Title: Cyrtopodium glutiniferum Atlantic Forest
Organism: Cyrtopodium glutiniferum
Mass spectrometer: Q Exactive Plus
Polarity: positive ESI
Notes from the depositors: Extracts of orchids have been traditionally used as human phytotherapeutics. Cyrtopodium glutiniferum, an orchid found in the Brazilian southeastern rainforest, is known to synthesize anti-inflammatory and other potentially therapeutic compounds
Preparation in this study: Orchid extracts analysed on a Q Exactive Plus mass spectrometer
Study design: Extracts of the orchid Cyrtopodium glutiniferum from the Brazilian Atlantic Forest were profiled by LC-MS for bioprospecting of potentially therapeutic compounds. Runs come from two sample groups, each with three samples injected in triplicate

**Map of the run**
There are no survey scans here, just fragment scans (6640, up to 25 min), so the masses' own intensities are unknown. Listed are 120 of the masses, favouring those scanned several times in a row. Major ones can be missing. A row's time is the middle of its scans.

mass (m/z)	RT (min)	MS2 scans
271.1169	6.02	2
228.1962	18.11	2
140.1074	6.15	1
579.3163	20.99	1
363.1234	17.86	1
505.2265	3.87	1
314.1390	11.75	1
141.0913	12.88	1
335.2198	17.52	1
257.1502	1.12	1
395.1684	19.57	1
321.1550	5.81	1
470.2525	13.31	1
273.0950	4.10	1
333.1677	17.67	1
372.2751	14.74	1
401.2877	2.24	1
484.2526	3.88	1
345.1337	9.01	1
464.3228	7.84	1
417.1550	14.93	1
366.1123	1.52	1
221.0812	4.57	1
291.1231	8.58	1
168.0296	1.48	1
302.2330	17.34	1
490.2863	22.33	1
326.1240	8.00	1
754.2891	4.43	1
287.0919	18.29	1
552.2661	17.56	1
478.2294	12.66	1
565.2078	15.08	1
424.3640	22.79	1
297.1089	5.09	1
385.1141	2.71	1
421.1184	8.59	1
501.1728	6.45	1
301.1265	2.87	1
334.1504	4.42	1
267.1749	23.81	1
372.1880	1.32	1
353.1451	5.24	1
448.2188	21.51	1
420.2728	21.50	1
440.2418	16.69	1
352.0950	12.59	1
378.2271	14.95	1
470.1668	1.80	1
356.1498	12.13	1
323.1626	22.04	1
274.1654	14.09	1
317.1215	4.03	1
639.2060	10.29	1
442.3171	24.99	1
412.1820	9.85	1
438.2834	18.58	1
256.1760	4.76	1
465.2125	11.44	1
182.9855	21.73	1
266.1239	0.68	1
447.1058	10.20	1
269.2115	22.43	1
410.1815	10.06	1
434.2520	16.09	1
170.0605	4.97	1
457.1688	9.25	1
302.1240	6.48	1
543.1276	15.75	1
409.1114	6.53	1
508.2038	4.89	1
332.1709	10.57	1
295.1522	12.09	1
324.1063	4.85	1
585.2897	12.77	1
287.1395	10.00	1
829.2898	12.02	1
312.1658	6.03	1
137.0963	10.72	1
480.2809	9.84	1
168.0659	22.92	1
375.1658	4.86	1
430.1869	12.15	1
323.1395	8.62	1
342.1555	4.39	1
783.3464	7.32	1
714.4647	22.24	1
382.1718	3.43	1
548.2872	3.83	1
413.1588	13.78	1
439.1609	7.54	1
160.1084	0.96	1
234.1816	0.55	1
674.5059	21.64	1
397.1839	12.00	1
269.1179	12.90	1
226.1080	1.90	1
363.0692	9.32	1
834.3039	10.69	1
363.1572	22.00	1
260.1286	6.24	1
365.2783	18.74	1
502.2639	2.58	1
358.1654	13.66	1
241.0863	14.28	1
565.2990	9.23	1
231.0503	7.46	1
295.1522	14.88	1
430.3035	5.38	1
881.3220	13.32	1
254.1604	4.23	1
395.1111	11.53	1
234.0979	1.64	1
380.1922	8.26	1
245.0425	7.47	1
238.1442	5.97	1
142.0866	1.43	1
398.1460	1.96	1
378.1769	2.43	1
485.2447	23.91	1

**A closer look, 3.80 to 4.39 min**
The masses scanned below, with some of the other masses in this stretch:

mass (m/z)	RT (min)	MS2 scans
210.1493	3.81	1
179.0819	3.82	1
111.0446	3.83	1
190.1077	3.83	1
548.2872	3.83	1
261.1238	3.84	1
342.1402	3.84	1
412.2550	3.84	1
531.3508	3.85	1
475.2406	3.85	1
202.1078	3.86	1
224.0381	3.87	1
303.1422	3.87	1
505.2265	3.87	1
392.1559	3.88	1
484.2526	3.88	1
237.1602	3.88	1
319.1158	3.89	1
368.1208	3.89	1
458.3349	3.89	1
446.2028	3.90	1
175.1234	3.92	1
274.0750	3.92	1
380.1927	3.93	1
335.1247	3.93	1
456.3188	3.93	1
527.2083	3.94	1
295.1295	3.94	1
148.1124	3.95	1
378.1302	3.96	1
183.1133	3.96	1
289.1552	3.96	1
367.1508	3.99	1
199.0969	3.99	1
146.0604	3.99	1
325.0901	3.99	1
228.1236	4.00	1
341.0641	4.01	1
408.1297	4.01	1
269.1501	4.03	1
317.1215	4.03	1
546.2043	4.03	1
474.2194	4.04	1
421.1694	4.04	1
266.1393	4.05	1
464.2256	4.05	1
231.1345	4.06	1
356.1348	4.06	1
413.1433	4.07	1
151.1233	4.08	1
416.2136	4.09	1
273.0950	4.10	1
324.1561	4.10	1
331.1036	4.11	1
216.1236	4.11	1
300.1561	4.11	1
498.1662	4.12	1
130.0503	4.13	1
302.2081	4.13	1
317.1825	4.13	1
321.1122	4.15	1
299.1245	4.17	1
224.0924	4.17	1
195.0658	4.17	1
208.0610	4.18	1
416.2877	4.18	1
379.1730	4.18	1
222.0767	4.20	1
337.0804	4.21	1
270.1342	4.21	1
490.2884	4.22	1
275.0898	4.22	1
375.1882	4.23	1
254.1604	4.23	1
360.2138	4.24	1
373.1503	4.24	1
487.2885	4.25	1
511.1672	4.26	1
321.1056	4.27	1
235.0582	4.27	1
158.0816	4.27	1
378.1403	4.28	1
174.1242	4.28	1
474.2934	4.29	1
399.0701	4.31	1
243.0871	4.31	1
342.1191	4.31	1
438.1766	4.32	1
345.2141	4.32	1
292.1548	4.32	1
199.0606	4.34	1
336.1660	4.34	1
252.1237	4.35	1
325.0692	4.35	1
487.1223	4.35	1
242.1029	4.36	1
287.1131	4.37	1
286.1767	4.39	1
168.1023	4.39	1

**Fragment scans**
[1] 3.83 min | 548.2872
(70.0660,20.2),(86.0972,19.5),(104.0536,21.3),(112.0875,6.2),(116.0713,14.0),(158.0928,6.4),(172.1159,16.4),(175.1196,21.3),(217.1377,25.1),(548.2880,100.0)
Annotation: Ion C22H42N7O7S+, likely [M+H]+ of C22H41N7O7S; structure open. (p = 0.99). Class: Polypeptides.
Peak formulas, by exact mass: 70.0660 C4H8N+; 86.0972 C5H12N+; 104.0536 C4H10NS+; 112.0875 C5H10N3+; 116.0713 C5H10NO2+; 158.0928 C6H12N3O2+; 172.1159 C9H18NS+; 175.1196 C6H15N4O2+; 217.1377 C10H21N2OS+; 548.2880 precursor

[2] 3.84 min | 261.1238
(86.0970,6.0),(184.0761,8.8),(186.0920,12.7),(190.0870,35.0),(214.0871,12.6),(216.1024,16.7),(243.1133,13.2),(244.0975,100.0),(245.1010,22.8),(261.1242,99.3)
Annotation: Composition C14H17N2O3+; not identified further. (p = 0.98).
Peak formulas, by exact mass: 86.0970 C5H12N+ (loss of C9H5NO3); 184.0761 C12H10NO+ (loss of C2H7NO2); 186.0920 C12H12NO+ (loss of C2H5NO2); 190.0870 C11H12NO2+ (loss of C3H5NO); 214.0871 C13H12NO2+ (loss of CH5NO); 216.1024 C13H14NO2+ (loss of CH3NO); 243.1133 C14H15N2O2+ (loss of H2O); 244.0975 C14H14NO3+ (loss of NH3); 261.1242 precursor

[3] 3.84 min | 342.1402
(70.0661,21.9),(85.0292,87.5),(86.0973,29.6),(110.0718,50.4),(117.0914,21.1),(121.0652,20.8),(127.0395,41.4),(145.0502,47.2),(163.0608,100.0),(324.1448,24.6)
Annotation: Composition C12H24NO10+; not identified further. (p = 0.99).
Peak formulas, by exact mass: 85.0292 C4H5O2+; 117.0914 C6H13O2+; 121.0652 C8H9O+; 127.0395 C6H7O3+; 145.0502 C6H9O4+ (loss of C6H15NO6); 163.0608 C6H11O5+ (loss of C6H13NO5)

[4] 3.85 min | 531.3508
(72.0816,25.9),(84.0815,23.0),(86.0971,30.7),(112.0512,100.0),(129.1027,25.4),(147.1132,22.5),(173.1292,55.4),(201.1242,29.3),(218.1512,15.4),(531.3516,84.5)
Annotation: Composition C24H47N6O7+; not identified further. (p = 0.99). Class: Carboxylic acids and derivatives.
Peak formulas, by exact mass: 72.0816 C4H10N+; 84.0815 C5H10N+; 86.0971 C5H12N+; 112.0512 C4H6N3O+; 129.1027 C6H13N2O+; 147.1132 C6H15N2O2+; 173.1292 C8H17N2O2+; 201.1242 C9H17N2O3+; 218.1512 C9H20N3O3+; 531.3516 precursor

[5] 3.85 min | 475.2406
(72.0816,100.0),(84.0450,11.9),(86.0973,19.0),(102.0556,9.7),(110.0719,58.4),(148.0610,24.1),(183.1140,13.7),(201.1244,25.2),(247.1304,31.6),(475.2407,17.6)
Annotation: Ion C20H35N4O9+, likely [M+H]+ of C20H34N4O9; structure open. (p = 0.96). Class: Polypeptides.
Peak formulas, by exact mass: 72.0816 C4H10N+; 84.0450 C4H6NO+; 86.0973 C5H12N+; 102.0556 C4H8NO2+; 110.0719 C5H8N3+; 148.0610 C5H10NO4+; 183.1140 C9H15N2O2+; 201.1244 C9H17N2O3+; 247.1304 C10H19N2O5+; 475.2407 precursor
Structure candidates for C20H34N4O9 [M+H]+, most likely first: CC(C)C(NC(=O)C(N)CCC(=O)O)C(=O)NC(C(=O)NC(CCC(=O)O)C(=O)O)C(C)C (in silico) 20%; not listed 80%

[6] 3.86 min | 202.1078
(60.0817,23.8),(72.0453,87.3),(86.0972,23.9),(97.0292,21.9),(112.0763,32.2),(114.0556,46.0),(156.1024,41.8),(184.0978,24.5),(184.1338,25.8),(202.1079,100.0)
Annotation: Composition C9H16NO4+; not identified further. (p = 0.99).
Peak formulas, by exact mass: 60.0817 C3H10N+ (loss of C6H6O4); 72.0453 C3H6NO+ (loss of C6H10O3); 86.0972 C5H12N+ (loss of C4H4O4); 97.0292 C5H5O2+ (loss of C4H11NO2); 112.0763 C6H10NO+ (loss of C3H6O3); 114.0556 C5H8NO2+ (loss of C4H8O2); 156.1024 C8H14NO2+ (loss of CH2O2); 184.0978 C9H14NO3+ (loss of H2O); 202.1079 precursor

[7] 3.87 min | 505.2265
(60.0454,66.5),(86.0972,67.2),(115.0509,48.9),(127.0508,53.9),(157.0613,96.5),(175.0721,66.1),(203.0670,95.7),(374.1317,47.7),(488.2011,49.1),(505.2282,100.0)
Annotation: Ion C19H33N6O10+, likely [M+H]+ of C19H32N6O10; structure open. (p = 1.00). Class: Polypeptides.
Peak formulas, by exact mass: 60.0454 C2H6NO+; 86.0972 C5H12N+; 115.0509 C4H7N2O2+; 127.0508 C5H7N2O2+; 157.0613 C6H9N2O3+; 175.0721 C6H11N2O4+; 203.0670 C7H11N2O5+; 374.1317 C13H20N5O8+ (loss of C6H13NO2); 488.2011 C19H30N5O10+ (loss of NH3); 505.2282 precursor

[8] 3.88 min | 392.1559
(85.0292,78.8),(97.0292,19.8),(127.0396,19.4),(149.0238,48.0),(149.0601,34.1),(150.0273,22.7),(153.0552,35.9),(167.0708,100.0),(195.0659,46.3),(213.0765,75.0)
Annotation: Composition C16H26NO10+; not identified further. (p = 1.00).
Peak formulas, by exact mass: 85.0292 C4H5O2+; 97.0292 C5H5O2+; 127.0396 C6H7O3+; 149.0238 C8H5O3+; 149.0601 C9H9O2+; 153.0552 C8H9O3+; 167.0708 C9H11O3+; 195.0659 C10H11O4+ (loss of C6H15NO6); 213.0765 C10H13O5+ (loss of C6H13NO5)

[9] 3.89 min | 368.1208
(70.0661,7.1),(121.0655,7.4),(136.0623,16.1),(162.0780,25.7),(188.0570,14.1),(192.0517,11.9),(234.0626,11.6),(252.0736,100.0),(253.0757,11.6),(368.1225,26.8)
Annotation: Ion C14H18N5O7+, likely [M+H]+ of C14H17N5O7; structure open. (p = 0.98).
Peak formulas, by exact mass: 70.0661 C4H8N+; 121.0655 C8H9O+; 136.0623 C5H6N5+; 162.0780 C7H8N5+; 252.0736 C9H10N5O4+ (loss of C5H8O3); 368.1225 precursor
Structure candidates for C14H17N5O7 [M+H]+, most likely first: O=C(O)CC(Nc1ncnc2c1ncn2C1CC(O)C(CO)O1)C(=O)O (in silico) 21%; not listed 79%

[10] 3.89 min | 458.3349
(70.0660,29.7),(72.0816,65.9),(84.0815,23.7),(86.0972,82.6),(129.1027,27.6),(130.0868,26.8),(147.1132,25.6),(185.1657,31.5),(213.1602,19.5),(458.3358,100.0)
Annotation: Composition C22H44N5O5+; not identified further. (p = 1.00). Class: Polypeptides.
Peak formulas, by exact mass: 70.0660 C4H8N+; 72.0816 C4H10N+; 84.0815 C5H10N+; 86.0972 C5H12N+; 129.1027 C6H13N2O+; 130.0868 C6H12NO2+; 147.1132 C6H15N2O2+; 185.1657 C10H21N2O+; 213.1602 C11H21N2O2+; 458.3358 precursor

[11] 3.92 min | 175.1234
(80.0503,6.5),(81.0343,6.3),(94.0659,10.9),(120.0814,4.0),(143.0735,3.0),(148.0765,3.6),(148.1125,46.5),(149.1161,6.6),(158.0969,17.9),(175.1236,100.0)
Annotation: Composition C11H15N2+; not identified further. (p = 0.97).
Peak formulas, by exact mass: 80.0503 C5H6N+ (loss of C6H9N); 94.0659 C6H8N+ (loss of C5H7N); 120.0814 C8H10N+ (loss of C3H5N); 148.1125 C10H14N+ (loss of HCN); 158.0969 C11H12N+ (loss of NH3); 175.1236 precursor

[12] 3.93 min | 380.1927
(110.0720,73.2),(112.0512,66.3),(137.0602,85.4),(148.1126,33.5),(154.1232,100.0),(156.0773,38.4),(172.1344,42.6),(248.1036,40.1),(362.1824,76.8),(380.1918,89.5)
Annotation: Best ion formula, uncertain: C16H30NO9+. (p = 0.65).
Peak formulas, by exact mass: 137.0602 C8H9O2+; 148.1126 C10H14N+; 154.1232 C9H16NO+; 172.1344 C9H18NO2+; 362.1824 C16H28NO8+ (loss of H2O); 380.1918 precursor

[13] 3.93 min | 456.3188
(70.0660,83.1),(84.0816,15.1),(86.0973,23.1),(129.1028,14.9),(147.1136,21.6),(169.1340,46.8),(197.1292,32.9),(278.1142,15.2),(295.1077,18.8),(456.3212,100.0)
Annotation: Ion C22H42N5O5+, likely [M+H]+ of C22H41N5O5; structure open. (p = 0.99). Class: Polypeptides.
Peak formulas, by exact mass: 70.0660 C4H8N+; 84.0816 C5H10N+; 86.0973 C5H12N+; 129.1028 C6H13N2O+; 147.1136 C6H15N2O2+; 169.1340 C9H17N2O+; 197.1292 C10H17N2O2+; 456.3212 precursor
Structure candidates for C22H41N5O5 [M+H]+, most likely first: CC(C)CC(NC(=O)C(NC(=O)C1CCCN1)C(C)C)C(=O)NC(CCCCN)C(=O)O (in silico) 6%; CCC(C)C(NC(=O)C(NC(=O)C1CCCN1)C(C)C)C(=O)NC(CCCCN)C(=O)O (in silico) 4%; not listed 90%

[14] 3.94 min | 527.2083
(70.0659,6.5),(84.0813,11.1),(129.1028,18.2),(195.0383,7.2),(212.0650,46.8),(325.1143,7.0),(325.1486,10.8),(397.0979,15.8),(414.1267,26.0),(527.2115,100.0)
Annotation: Appears at about the same time as scan 7, and the two masses fit one molecule, C19H32N6O10, as [M+H]+ there and [M+Na]+ here. That would make the ion C19H32N6NaO10+.
Peak formulas, by exact mass: 70.0659 C4H8N+; 84.0813 C5H10N+; 129.1028 C6H13N2O+; 195.0383 C6H8N2NaO4+; 212.0650 C6H11N3NaO4+; 325.1486 C9H21N6O7+; 397.0979 C13H18N4NaO9+ (loss of C6H14N2O); 527.2115 precursor

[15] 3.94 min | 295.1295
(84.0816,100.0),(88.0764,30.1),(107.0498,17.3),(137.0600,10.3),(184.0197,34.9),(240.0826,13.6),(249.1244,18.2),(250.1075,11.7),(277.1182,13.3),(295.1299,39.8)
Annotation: Ion C14H19N2O5+, likely [M+H]+ of C14H18N2O5; structure open. (p = 0.83).
Peak formulas, by exact mass: 84.0816 C5H10N+; 88.0764 C4H10NO+; 107.0498 C7H7O+ (loss of C7H12N2O4); 137.0600 C8H9O2+ (loss of C6H10N2O3); 249.1244 C13H17N2O3+ (loss of CH2O2); 295.1299 precursor

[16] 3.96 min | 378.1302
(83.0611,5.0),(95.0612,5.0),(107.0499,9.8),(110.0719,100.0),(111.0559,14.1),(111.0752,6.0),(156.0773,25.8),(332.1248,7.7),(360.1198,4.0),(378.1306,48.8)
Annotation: Ion C17H20N3O7+, likely [M+H]+ of C17H19N3O7; structure open. (p = 1.00).
Peak formulas, by exact mass: 83.0611 C4H7N2+; 95.0612 C5H7N2+; 107.0499 C7H7O+; 110.0719 C5H8N3+; 111.0559 C5H7N2O+; 156.0773 C6H10N3O2+; 332.1248 C16H18N3O5+ (loss of CH2O2); 360.1198 C17H18N3O6+ (loss of H2O); 378.1306 precursor
Structure candidates for C17H19N3O7 [M+H]+, most likely first: O=C(CC(O)(Cc1ccc(O)cc1)C(=O)O)NC(Cc1cnc[nH]1)C(=O)O (in silico) 6%; O=C(O)CC(O)(Cc1ccc(O)cc1)C(=O)NC(Cc1cnc[nH]1)C(=O)O (in silico) 4%; not listed 90%

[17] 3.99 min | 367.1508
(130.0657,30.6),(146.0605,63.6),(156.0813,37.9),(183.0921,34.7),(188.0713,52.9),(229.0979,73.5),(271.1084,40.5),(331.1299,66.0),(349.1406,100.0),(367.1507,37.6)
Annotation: Ion C17H23N2O7+, likely [M+H]+ of C17H22N2O7; structure open. (p = 0.98).
Peak formulas, by exact mass: 130.0657 C9H8N+; 146.0605 C9H8NO+; 156.0813 C11H10N+; 183.0921 C12H11N2+ (loss of C5H12O7); 188.0713 C11H10NO2+ (loss of C6H13NO5); 229.0979 C13H13N2O2+ (loss of C4H10O5); 271.1084 C15H15N2O3+; 331.1299 C17H19N2O5+ (loss of 2 H2O); 349.1406 C17H21N2O6+ (loss of H2O); 367.1507 precursor
Structure candidates for C17H22N2O7 [M+H]+, most likely first: 1-beta-D-Glucopyranosyl-L-tryptophan, NC(Cc1cn(C2OC(CO)C(O)C(O)C2O)c2ccccc12)C(=O)O 10%; Tryptophan 2-C-mannoside, NC(Cc1c(C2OC(CO)C(O)C(O)C2O)[nH]c2ccccc12)C(=O)O 5%; not listed 85%

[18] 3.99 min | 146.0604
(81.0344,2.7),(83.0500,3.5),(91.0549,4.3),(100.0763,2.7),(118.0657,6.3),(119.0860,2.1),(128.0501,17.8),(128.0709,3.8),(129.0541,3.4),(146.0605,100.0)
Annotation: Composition C9H8NO+; not identified further. (p = 1.00). Class: Quinolines and derivatives.
Peak formulas, by exact mass: 81.0344 C5H5O+ (loss of C4H3N); 91.0549 C7H7+ (loss of C2HNO); 118.0657 C8H8N+ (loss of CO); 128.0501 C9H6N+ (loss of H2O); 146.0605 precursor

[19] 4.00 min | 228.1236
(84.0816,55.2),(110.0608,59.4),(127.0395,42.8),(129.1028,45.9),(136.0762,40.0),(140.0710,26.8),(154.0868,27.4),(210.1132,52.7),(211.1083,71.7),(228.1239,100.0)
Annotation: Composition C11H18NO4+; not identified further. (p = 1.00).
Peak formulas, by exact mass: 84.0816 C5H10N+ (loss of C6H8O4); 110.0608 C6H8NO+ (loss of C5H10O3); 127.0395 C6H7O3+ (loss of C5H11NO); 136.0762 C8H10NO+ (loss of C3H8O3); 140.0710 C7H10NO2+ (loss of C4H8O2); 154.0868 C8H12NO2+ (loss of C3H6O2); 210.1132 C11H16NO3+ (loss of H2O); 228.1239 precursor

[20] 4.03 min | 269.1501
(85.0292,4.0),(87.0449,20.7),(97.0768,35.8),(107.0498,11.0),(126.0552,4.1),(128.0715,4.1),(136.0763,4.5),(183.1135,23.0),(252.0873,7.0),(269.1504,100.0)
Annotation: Best ion formula, uncertain: C13H21N2O4+. (p = 0.65).
Peak formulas, by exact mass: 85.0292 C4H5O2+ (loss of C9H16N2O2); 87.0449 C4H7O2+ (loss of C9H14N2O2); 97.0768 C5H9N2+ (loss of C8H12O4); 107.0498 C7H7O+ (loss of C6H14N2O3); 126.0552 C6H8NO2+ (loss of C7H13NO2); 128.0715 C6H10NO2+ (loss of C7H11NO2); 136.0763 C8H10NO+ (loss of C5H11NO3); 183.1135 C9H15N2O2+ (loss of C4H6O2); 269.1504 precursor

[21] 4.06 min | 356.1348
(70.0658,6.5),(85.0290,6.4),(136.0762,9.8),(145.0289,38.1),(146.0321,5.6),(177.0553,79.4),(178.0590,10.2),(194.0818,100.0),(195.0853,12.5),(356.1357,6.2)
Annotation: Ion C16H22NO8+, likely [M+H]+ of C16H21NO8; structure open. (p = 0.96).
Peak formulas, by exact mass: 70.0658 C4H8N+; 85.0290 C4H5O2+; 136.0762 C8H10NO+; 145.0289 C9H5O2+; 177.0553 C10H9O3+ (loss of C6H13NO5); 194.0818 C10H12NO3+ (loss of C6H10O5); 356.1357 precursor

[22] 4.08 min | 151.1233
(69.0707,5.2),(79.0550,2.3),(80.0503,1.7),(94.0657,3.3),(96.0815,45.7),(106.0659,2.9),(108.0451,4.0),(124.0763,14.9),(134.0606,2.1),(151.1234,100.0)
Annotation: Composition C9H15N2+; not identified further. (p = 0.98).
Peak formulas, by exact mass: 69.0707 C5H9+ (loss of C4H6N2); 79.0550 C6H7+ (loss of C3H8N2); 94.0657 C6H8N+ (loss of C3H7N); 96.0815 C6H10N+ (loss of C3H5N); 106.0659 C7H8N+ (loss of C2H7N); 151.1234 precursor

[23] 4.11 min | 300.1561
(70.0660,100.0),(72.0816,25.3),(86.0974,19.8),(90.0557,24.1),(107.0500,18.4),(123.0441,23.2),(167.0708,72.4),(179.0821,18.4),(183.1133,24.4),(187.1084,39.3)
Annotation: Best ion formula, uncertain: C13H22N3O5+. (p = 0.82).
Peak formulas, by exact mass: 70.0660 C4H8N+; 72.0816 C4H10N+; 86.0974 C5H12N+; 90.0557 C3H8NO2+; 107.0500 C7H7O+ (loss of C6H15N3O4); 123.0441 C7H7O2+ (loss of C6H15N3O3); 167.0708 C9H11O3+ (loss of C4H11N3O2); 179.0821 C9H11N2O2+ (loss of C4H11NO3); 183.1133 C9H15N2O2+ (loss of C4H7NO3); 187.1084 C8H15N2O3+ (loss of C5H7NO2)

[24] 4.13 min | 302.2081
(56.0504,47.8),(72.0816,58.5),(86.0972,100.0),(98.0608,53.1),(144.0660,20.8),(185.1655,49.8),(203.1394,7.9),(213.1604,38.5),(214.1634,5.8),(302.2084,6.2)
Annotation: Ion C14H28N3O4+, likely [M+H]+ of C14H27N3O4; structure open. (p = 0.93).
Peak formulas, by exact mass: 56.0504 C3H6N+; 72.0816 C4H10N+; 86.0972 C5H12N+; 98.0608 C5H8NO+; 144.0660 C6H10NO3+ (loss of C8H18N2O); 185.1655 C10H21N2O+ (loss of C4H7NO3); 203.1394 C9H19N2O3+ (loss of C5H9NO); 213.1604 C11H21N2O2+ (loss of C3H7NO2); 302.2084 precursor
Structure candidates for C14H27N3O4 [M+H]+, most likely first: Ile-Val-Ala, CCC(C)C(N)C(=O)NC(C(=O)NC(C)C(=O)O)C(C)C 15%; Val-Ile-Ala, CCC(C)C(NC(=O)C(N)C(C)C)C(=O)NC(C)C(=O)O 4%; Leu-Val-Ala, CC(C)CC(N)C(=O)NC(C(=O)NC(C)C(=O)O)C(C)C 3%; not listed 78%

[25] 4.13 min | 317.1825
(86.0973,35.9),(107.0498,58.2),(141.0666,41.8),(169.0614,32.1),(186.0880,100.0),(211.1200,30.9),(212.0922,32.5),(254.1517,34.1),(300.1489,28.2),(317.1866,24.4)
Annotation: Ion C13H25N4O5+, likely [M+H]+ of C13H24N4O5; structure open. (p = 0.96).
Peak formulas, by exact mass: 86.0973 C5H12N+; 107.0498 C7H7O+; 141.0666 C6H9N2O2+ (loss of C7H16N2O3); 169.0614 C7H9N2O3+ (loss of C6H16N2O2); 186.0880 C7H12N3O3+ (loss of C6H13NO2); 211.1200 C9H15N4O2+ (loss of C4H10O3); 212.0922 C10H14NO4+ (loss of C3H11N3O); 254.1517 C12H20N3O3+ (loss of CH5NO2); 317.1866 precursor
Structure candidates for C13H24N4O5 [M+H]+, most likely first: Ala-Asn-Ile, CCC(C)C(NC(=O)C(CC(N)=O)NC(=O)C(C)N)C(=O)O 12%; not listed 88%

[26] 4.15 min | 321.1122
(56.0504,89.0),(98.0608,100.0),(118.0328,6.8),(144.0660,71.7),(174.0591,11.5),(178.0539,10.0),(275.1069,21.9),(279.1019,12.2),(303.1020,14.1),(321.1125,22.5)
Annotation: Ion C12H21N2O6S+, likely [M+H]+ of C12H20N2O6S; structure open. (p = 0.99).
Peak formulas, by exact mass: 56.0504 C3H6N+; 98.0608 C5H8NO+; 118.0328 C4H8NOS+; 144.0660 C6H10NO3+ (loss of C6H11NO3S); 174.0591 C7H12NO2S+ (loss of C5H9NO4); 178.0539 C6H12NO3S+ (loss of C6H9NO3); 275.1069 C11H19N2O4S+ (loss of CH2O2); 279.1019 C10H19N2O5S+ (loss of C2H2O); 303.1020 C12H19N2O5S+ (loss of H2O); 321.1125 precursor
Structure candidates for C12H20N2O6S [M+H]+, most likely first: CC(O)=NC(CCSCCC(N=C(C)O)C(=O)O)C(=O)O (in silico) 14%; not listed 86%

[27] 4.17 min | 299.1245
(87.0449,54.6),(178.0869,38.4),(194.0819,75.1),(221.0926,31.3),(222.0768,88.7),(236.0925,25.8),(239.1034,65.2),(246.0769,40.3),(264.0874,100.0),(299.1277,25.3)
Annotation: Composition C13H19N2O6+; not identified further. (p = 0.94).
Peak formulas, by exact mass: 87.0449 C4H7O2+; 178.0869 C10H12NO2+ (loss of C3H7NO4); 194.0819 C10H12NO3+ (loss of C3H7NO3); 221.0926 C11H13N2O3+ (loss of C2H6O3); 222.0768 C11H12NO4+ (loss of C2H7NO2); 236.0925 C12H14NO4+ (loss of CH5NO2); 239.1034 C11H15N2O4+ (loss of C2H4O2); 246.0769 C13H12NO4+ (loss of 2 H2O + NH3); 264.0874 C13H14NO5+ (loss of H2O + NH3); 299.1277 precursor

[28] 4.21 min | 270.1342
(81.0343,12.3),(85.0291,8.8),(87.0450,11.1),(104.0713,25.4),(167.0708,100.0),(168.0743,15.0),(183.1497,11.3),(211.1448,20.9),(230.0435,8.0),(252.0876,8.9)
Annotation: Ion C13H20NO5+, likely [M+H]+ of C13H19NO5; structure open. (p = 0.99).
Peak formulas, by exact mass: 81.0343 C5H5O+ (loss of C8H15NO4); 85.0291 C4H5O2+ (loss of C9H15NO3); 87.0450 C4H7O2+ (loss of C9H13NO3); 104.0713 C4H10NO2+ (loss of C9H10O3); 167.0708 C9H11O3+ (loss of C4H9NO2)

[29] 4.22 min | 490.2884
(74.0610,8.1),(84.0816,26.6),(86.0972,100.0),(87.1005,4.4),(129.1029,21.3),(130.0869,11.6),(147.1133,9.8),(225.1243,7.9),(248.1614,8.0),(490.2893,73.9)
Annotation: Composition C21H40N5O8+; not identified further. (p = 0.99). Class: Polypeptides.
Peak formulas, by exact mass: 74.0610 C3H8NO+; 84.0816 C5H10N+; 86.0972 C5H12N+; 129.1029 C6H13N2O+; 130.0869 C6H12NO2+; 147.1133 C6H15N2O2+; 225.1243 C11H17N2O3+; 248.1614 C10H22N3O4+; 490.2893 precursor

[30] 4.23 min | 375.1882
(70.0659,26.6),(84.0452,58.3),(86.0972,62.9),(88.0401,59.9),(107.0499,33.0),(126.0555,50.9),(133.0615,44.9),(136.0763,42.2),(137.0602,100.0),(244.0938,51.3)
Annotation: Ion C15H27N4O7+, likely [M+H]+ of C15H26N4O7; structure open. (p = 0.97).
Peak formulas, by exact mass: 70.0659 C4H8N+; 84.0452 C4H6NO+; 86.0972 C5H12N+; 88.0401 C3H6NO2+; 107.0499 C7H7O+; 126.0555 C6H8NO2+; 133.0615 C4H9N2O3+; 136.0763 C8H10NO+; 137.0602 C8H9O2+; 244.0938 C9H14N3O5+ (loss of C6H13NO2)

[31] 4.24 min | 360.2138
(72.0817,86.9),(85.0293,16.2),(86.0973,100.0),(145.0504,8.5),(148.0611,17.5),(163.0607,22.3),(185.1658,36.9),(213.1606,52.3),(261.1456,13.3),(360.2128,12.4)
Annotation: Ion C16H30N3O6+, likely [M+H]+ of C16H29N3O6; structure open. (p = 0.94). Class: Polypeptides.
Peak formulas, by exact mass: 72.0817 C4H10N+; 85.0293 C4H5O2+; 86.0973 C5H12N+; 145.0504 C6H9O4+; 148.0611 C5H10NO4+; 163.0607 C6H11O5+ (loss of C10H19N3O); 185.1658 C10H21N2O+ (loss of C6H9NO5); 213.1606 C11H21N2O2+ (loss of C5H9NO4); 261.1456 C11H21N2O5+ (loss of C5H9NO); 360.2128 precursor
Structure candidates for C16H29N3O6 [M+H]+, most likely first: Ile-Val-Glu, CCC(C)C(N)C(=O)NC(C(=O)NC(CCC(=O)O)C(=O)O)C(C)C 48%; Leu-Val-Glu, CC(C)CC(N)C(=O)NC(C(=O)NC(CCC(=O)O)C(=O)O)C(C)C 6%; Val-Ile-Glu, CCC(C)C(NC(=O)C(N)C(C)C)C(=O)NC(CCC(=O)O)C(=O)O 4%; not listed 42%

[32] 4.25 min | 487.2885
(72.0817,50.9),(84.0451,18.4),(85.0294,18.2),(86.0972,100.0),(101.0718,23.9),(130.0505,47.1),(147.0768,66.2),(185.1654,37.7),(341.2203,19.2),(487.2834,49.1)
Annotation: Ion C21H39N6O7+, likely [M+H]+ of C21H38N6O7; structure open. (p = 0.98).
Peak formulas, by exact mass: 72.0817 C4H10N+; 84.0451 C4H6NO+; 85.0294 C4H5O2+; 86.0972 C5H12N+; 101.0718 C4H9N2O+; 130.0505 C5H8NO3+; 147.0768 C5H11N2O3+; 185.1654 C10H21N2O+; 341.2203 C16H29N4O4+ (loss of C5H10N2O3)

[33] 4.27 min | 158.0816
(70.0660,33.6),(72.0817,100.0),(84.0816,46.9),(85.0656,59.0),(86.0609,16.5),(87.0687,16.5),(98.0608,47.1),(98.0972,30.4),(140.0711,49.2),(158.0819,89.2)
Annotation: Ion C7H12NO3+, likely [M+H]+ of C7H11NO3; structure open. (p = 0.83).
Peak formulas, by exact mass: 70.0660 C4H8N+ (loss of C3H4O3); 72.0817 C4H10N+ (loss of C3H2O3); 84.0816 C5H10N+ (loss of C2H2O3); 85.0656 C5H9O+ (loss of C2H3NO2); 86.0609 C4H8NO+ (loss of C3H4O2); 98.0608 C5H8NO+ (loss of C2H4O2); 140.0711 C7H10NO2+ (loss of H2O); 158.0819 precursor

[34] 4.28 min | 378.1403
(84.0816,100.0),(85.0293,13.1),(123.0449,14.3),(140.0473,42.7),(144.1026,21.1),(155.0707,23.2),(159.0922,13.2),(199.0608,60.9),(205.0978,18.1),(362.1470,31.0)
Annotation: Composition C15H24NO10+; not identified further. (p = 1.00). Class: Tannins.
Peak formulas, by exact mass: 85.0293 C4H5O2+; 123.0449 C7H7O2+; 140.0473 C7H8O3+•; 155.0707 C8H11O3+; 199.0608 C9H11O5+ (loss of C6H13NO5)

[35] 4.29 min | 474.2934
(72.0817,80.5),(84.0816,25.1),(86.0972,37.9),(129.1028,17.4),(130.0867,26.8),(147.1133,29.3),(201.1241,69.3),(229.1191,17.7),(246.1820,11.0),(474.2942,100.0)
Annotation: Composition C21H40N5O7+; not identified further. (p = 1.00).
Peak formulas, by exact mass: 72.0817 C4H10N+; 84.0816 C5H10N+; 86.0972 C5H12N+; 129.1028 C6H13N2O+; 130.0867 C6H12NO2+; 147.1133 C6H15N2O2+; 201.1241 C9H17N2O3+; 229.1191 C10H17N2O4+; 246.1820 C11H24N3O3+; 474.2942 precursor

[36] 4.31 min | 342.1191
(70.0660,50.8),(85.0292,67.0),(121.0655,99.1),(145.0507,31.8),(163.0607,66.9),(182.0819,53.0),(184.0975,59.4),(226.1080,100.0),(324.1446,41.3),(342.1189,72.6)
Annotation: Ion C15H20NO8+, likely [M+H]+ of C15H19NO8; structure open. (p = 0.75).
Peak formulas, by exact mass: 70.0660 C4H8N+; 85.0292 C4H5O2+; 121.0655 C8H9O+; 145.0507 C6H9O4+ (loss of C9H11NO4); 163.0607 C6H11O5+ (loss of C9H9NO3); 182.0819 C9H12NO3+ (loss of C6H8O5); 184.0975 C9H14NO3+ (loss of C6H6O5); 226.1080 C11H16NO4+ (loss of C4H4O4); 342.1189 precursor

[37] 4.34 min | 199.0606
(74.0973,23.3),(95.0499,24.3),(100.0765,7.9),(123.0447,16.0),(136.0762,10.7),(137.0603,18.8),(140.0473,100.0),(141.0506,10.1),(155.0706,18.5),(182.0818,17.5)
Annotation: Ion C9H11O5+, likely [M+H]+ of C9H10O5; structure open. (p = 0.99). Class: Benzene and substituted derivatives.
Peak formulas, by exact mass: 95.0499 C6H7O+ (loss of C3H4O4); 123.0447 C7H7O2+ (loss of C2H4O3); 137.0603 C8H9O2+ (loss of CH2O3); 140.0473 C7H8O3+•; 155.0706 C8H11O3+ (loss of CO2)
Structure candidates for C9H10O5 [M+H]+, most likely first: Syringic acid, COc1cc(C(=O)O)cc(OC)c1O 14%; 3-Hydroxy-4,5-dimethoxybenzoic acid, COc1cc(C(=O)O)cc(O)c1OC 8%; not listed 78%

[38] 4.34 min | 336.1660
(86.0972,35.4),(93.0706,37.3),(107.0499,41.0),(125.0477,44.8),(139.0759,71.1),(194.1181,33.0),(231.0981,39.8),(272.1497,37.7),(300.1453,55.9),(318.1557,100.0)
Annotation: Ion C14H26NO8+, likely [M+H]+ of C14H25NO8; structure open. (p = 0.97).
Peak formulas, by exact mass: 86.0972 C5H12N+; 93.0706 C7H9+; 107.0499 C7H7O+; 125.0477 C6H7NO2+•; 139.0759 C8H11O2+ (loss of C6H15NO6); 194.1181 C11H16NO2+; 272.1497 C13H22NO5+ (loss of CH2O2 + H2O); 300.1453 C14H22NO6+ (loss of 2 H2O); 318.1557 C14H24NO7+ (loss of H2O)

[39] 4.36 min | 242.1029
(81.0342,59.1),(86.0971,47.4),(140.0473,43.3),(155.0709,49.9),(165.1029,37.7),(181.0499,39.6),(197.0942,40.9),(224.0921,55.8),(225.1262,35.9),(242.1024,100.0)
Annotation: Composition C11H16NO5+; not identified further. (p = 0.99).
Peak formulas, by exact mass: 81.0342 C5H5O+ (loss of C6H11NO4); 86.0971 C5H12N+ (loss of C6H4O5); 140.0473 C7H8O3+•; 155.0709 C8H11O3+ (loss of C3H5NO2); 181.0499 C9H9O4+ (loss of C2H7NO); 224.0921 C11H14NO4+ (loss of H2O); 242.1024 precursor

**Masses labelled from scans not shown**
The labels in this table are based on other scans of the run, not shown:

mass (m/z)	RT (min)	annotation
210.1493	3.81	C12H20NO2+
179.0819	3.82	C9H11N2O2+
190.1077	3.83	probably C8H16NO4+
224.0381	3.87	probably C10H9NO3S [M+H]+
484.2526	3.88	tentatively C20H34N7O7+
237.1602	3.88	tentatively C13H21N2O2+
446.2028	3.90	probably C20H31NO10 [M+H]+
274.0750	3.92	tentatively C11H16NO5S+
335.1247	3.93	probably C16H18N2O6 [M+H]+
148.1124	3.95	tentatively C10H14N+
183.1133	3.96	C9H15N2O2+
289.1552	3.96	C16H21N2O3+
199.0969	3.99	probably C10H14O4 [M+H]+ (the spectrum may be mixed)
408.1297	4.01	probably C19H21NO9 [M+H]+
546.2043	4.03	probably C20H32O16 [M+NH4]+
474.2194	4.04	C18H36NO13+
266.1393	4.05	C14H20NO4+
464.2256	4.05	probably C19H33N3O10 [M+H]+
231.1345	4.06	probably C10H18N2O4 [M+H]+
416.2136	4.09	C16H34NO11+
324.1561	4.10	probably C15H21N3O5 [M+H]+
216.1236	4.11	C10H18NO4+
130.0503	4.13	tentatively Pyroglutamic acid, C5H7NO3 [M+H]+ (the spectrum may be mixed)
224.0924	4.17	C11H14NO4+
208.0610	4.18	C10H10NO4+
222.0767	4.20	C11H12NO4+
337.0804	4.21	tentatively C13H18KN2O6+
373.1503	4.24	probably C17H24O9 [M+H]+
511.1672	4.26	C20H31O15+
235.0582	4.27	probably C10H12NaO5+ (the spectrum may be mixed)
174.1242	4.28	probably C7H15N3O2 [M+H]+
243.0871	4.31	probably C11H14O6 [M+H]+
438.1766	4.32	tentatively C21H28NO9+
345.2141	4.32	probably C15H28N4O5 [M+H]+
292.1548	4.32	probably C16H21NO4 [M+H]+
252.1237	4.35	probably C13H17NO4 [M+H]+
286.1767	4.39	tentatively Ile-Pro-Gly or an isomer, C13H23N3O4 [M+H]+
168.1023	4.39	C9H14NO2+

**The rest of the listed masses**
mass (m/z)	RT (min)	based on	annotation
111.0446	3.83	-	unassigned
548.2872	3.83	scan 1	probably C22H41N7O7S [M+H]+
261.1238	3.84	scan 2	C14H17N2O3+
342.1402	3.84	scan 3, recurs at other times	C12H24NO10+ (perhaps background, or a peak's tail)
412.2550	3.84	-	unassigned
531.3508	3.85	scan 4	C24H47N6O7+
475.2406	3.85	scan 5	probably C20H34N4O9 [M+H]+
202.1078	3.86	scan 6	C9H16NO4+
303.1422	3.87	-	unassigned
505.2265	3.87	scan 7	probably C19H32N6O10 [M+H]+
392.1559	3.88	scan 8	C16H26NO10+
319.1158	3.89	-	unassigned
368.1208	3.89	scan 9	probably C14H17N5O7 [M+H]+
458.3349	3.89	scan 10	C22H44N5O5+
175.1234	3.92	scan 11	C11H15N2+
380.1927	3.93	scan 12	tentatively C16H30NO9+
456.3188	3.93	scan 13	probably C22H41N5O5 [M+H]+
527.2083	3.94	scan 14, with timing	probably [M+Na]+ of the molecule that gives 505.2265 (C19H32N6O10)
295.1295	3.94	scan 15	probably C14H18N2O5 [M+H]+
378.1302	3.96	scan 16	probably C17H19N3O7 [M+H]+
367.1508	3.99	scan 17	probably C17H22N2O7 [M+H]+
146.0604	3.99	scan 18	C9H8NO+
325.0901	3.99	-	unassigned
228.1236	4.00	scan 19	C11H18NO4+
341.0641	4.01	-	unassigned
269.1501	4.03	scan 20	tentatively C13H21N2O4+
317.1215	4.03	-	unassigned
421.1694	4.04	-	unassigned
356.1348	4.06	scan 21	probably C16H21NO8 [M+H]+
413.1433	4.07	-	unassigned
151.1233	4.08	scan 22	C9H15N2+
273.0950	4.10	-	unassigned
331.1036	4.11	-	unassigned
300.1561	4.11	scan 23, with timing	probably [M+H-NH3]+ of the molecule that gives 317.1825 (C13H24N4O5)
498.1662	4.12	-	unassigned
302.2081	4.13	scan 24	probably C14H27N3O4 [M+H]+
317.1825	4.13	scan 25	probably C13H24N4O5 [M+H]+
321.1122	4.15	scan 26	probably C12H20N2O6S [M+H]+
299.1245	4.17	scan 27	C13H19N2O6+
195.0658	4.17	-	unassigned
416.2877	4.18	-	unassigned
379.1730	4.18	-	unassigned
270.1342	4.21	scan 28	probably C13H19NO5 [M+H]+
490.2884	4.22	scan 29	C21H40N5O8+
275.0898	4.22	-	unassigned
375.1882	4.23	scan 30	probably C15H26N4O7 [M+H]+
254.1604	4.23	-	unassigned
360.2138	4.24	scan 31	probably C16H29N3O6 [M+H]+
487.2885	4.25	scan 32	probably C21H38N6O7 [M+H]+
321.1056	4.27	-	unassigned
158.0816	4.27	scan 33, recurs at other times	probably C7H11NO3 [M+H]+ (perhaps background, or a peak's tail)
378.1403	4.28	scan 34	C15H24NO10+
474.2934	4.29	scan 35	C21H40N5O7+
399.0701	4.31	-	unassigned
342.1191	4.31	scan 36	probably C15H19NO8 [M+H]+
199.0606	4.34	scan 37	probably C9H10O5 [M+H]+
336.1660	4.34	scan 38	probably C14H25NO8 [M+H]+
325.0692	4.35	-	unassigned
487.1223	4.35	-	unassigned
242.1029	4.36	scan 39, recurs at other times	C11H16NO5+ (perhaps background, or a peak's tail)
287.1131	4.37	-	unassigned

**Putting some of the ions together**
- At 3.87 min, 2 masses probably come from one molecule, C19H32N6O10: 505.2265 [M+H]+ and 527.2083 [M+Na]+.
- At 4.13 min, 2 masses probably come from one molecule, C13H24N4O5: 317.1825 [M+H]+ and 300.1561 [M+H-NH3]+.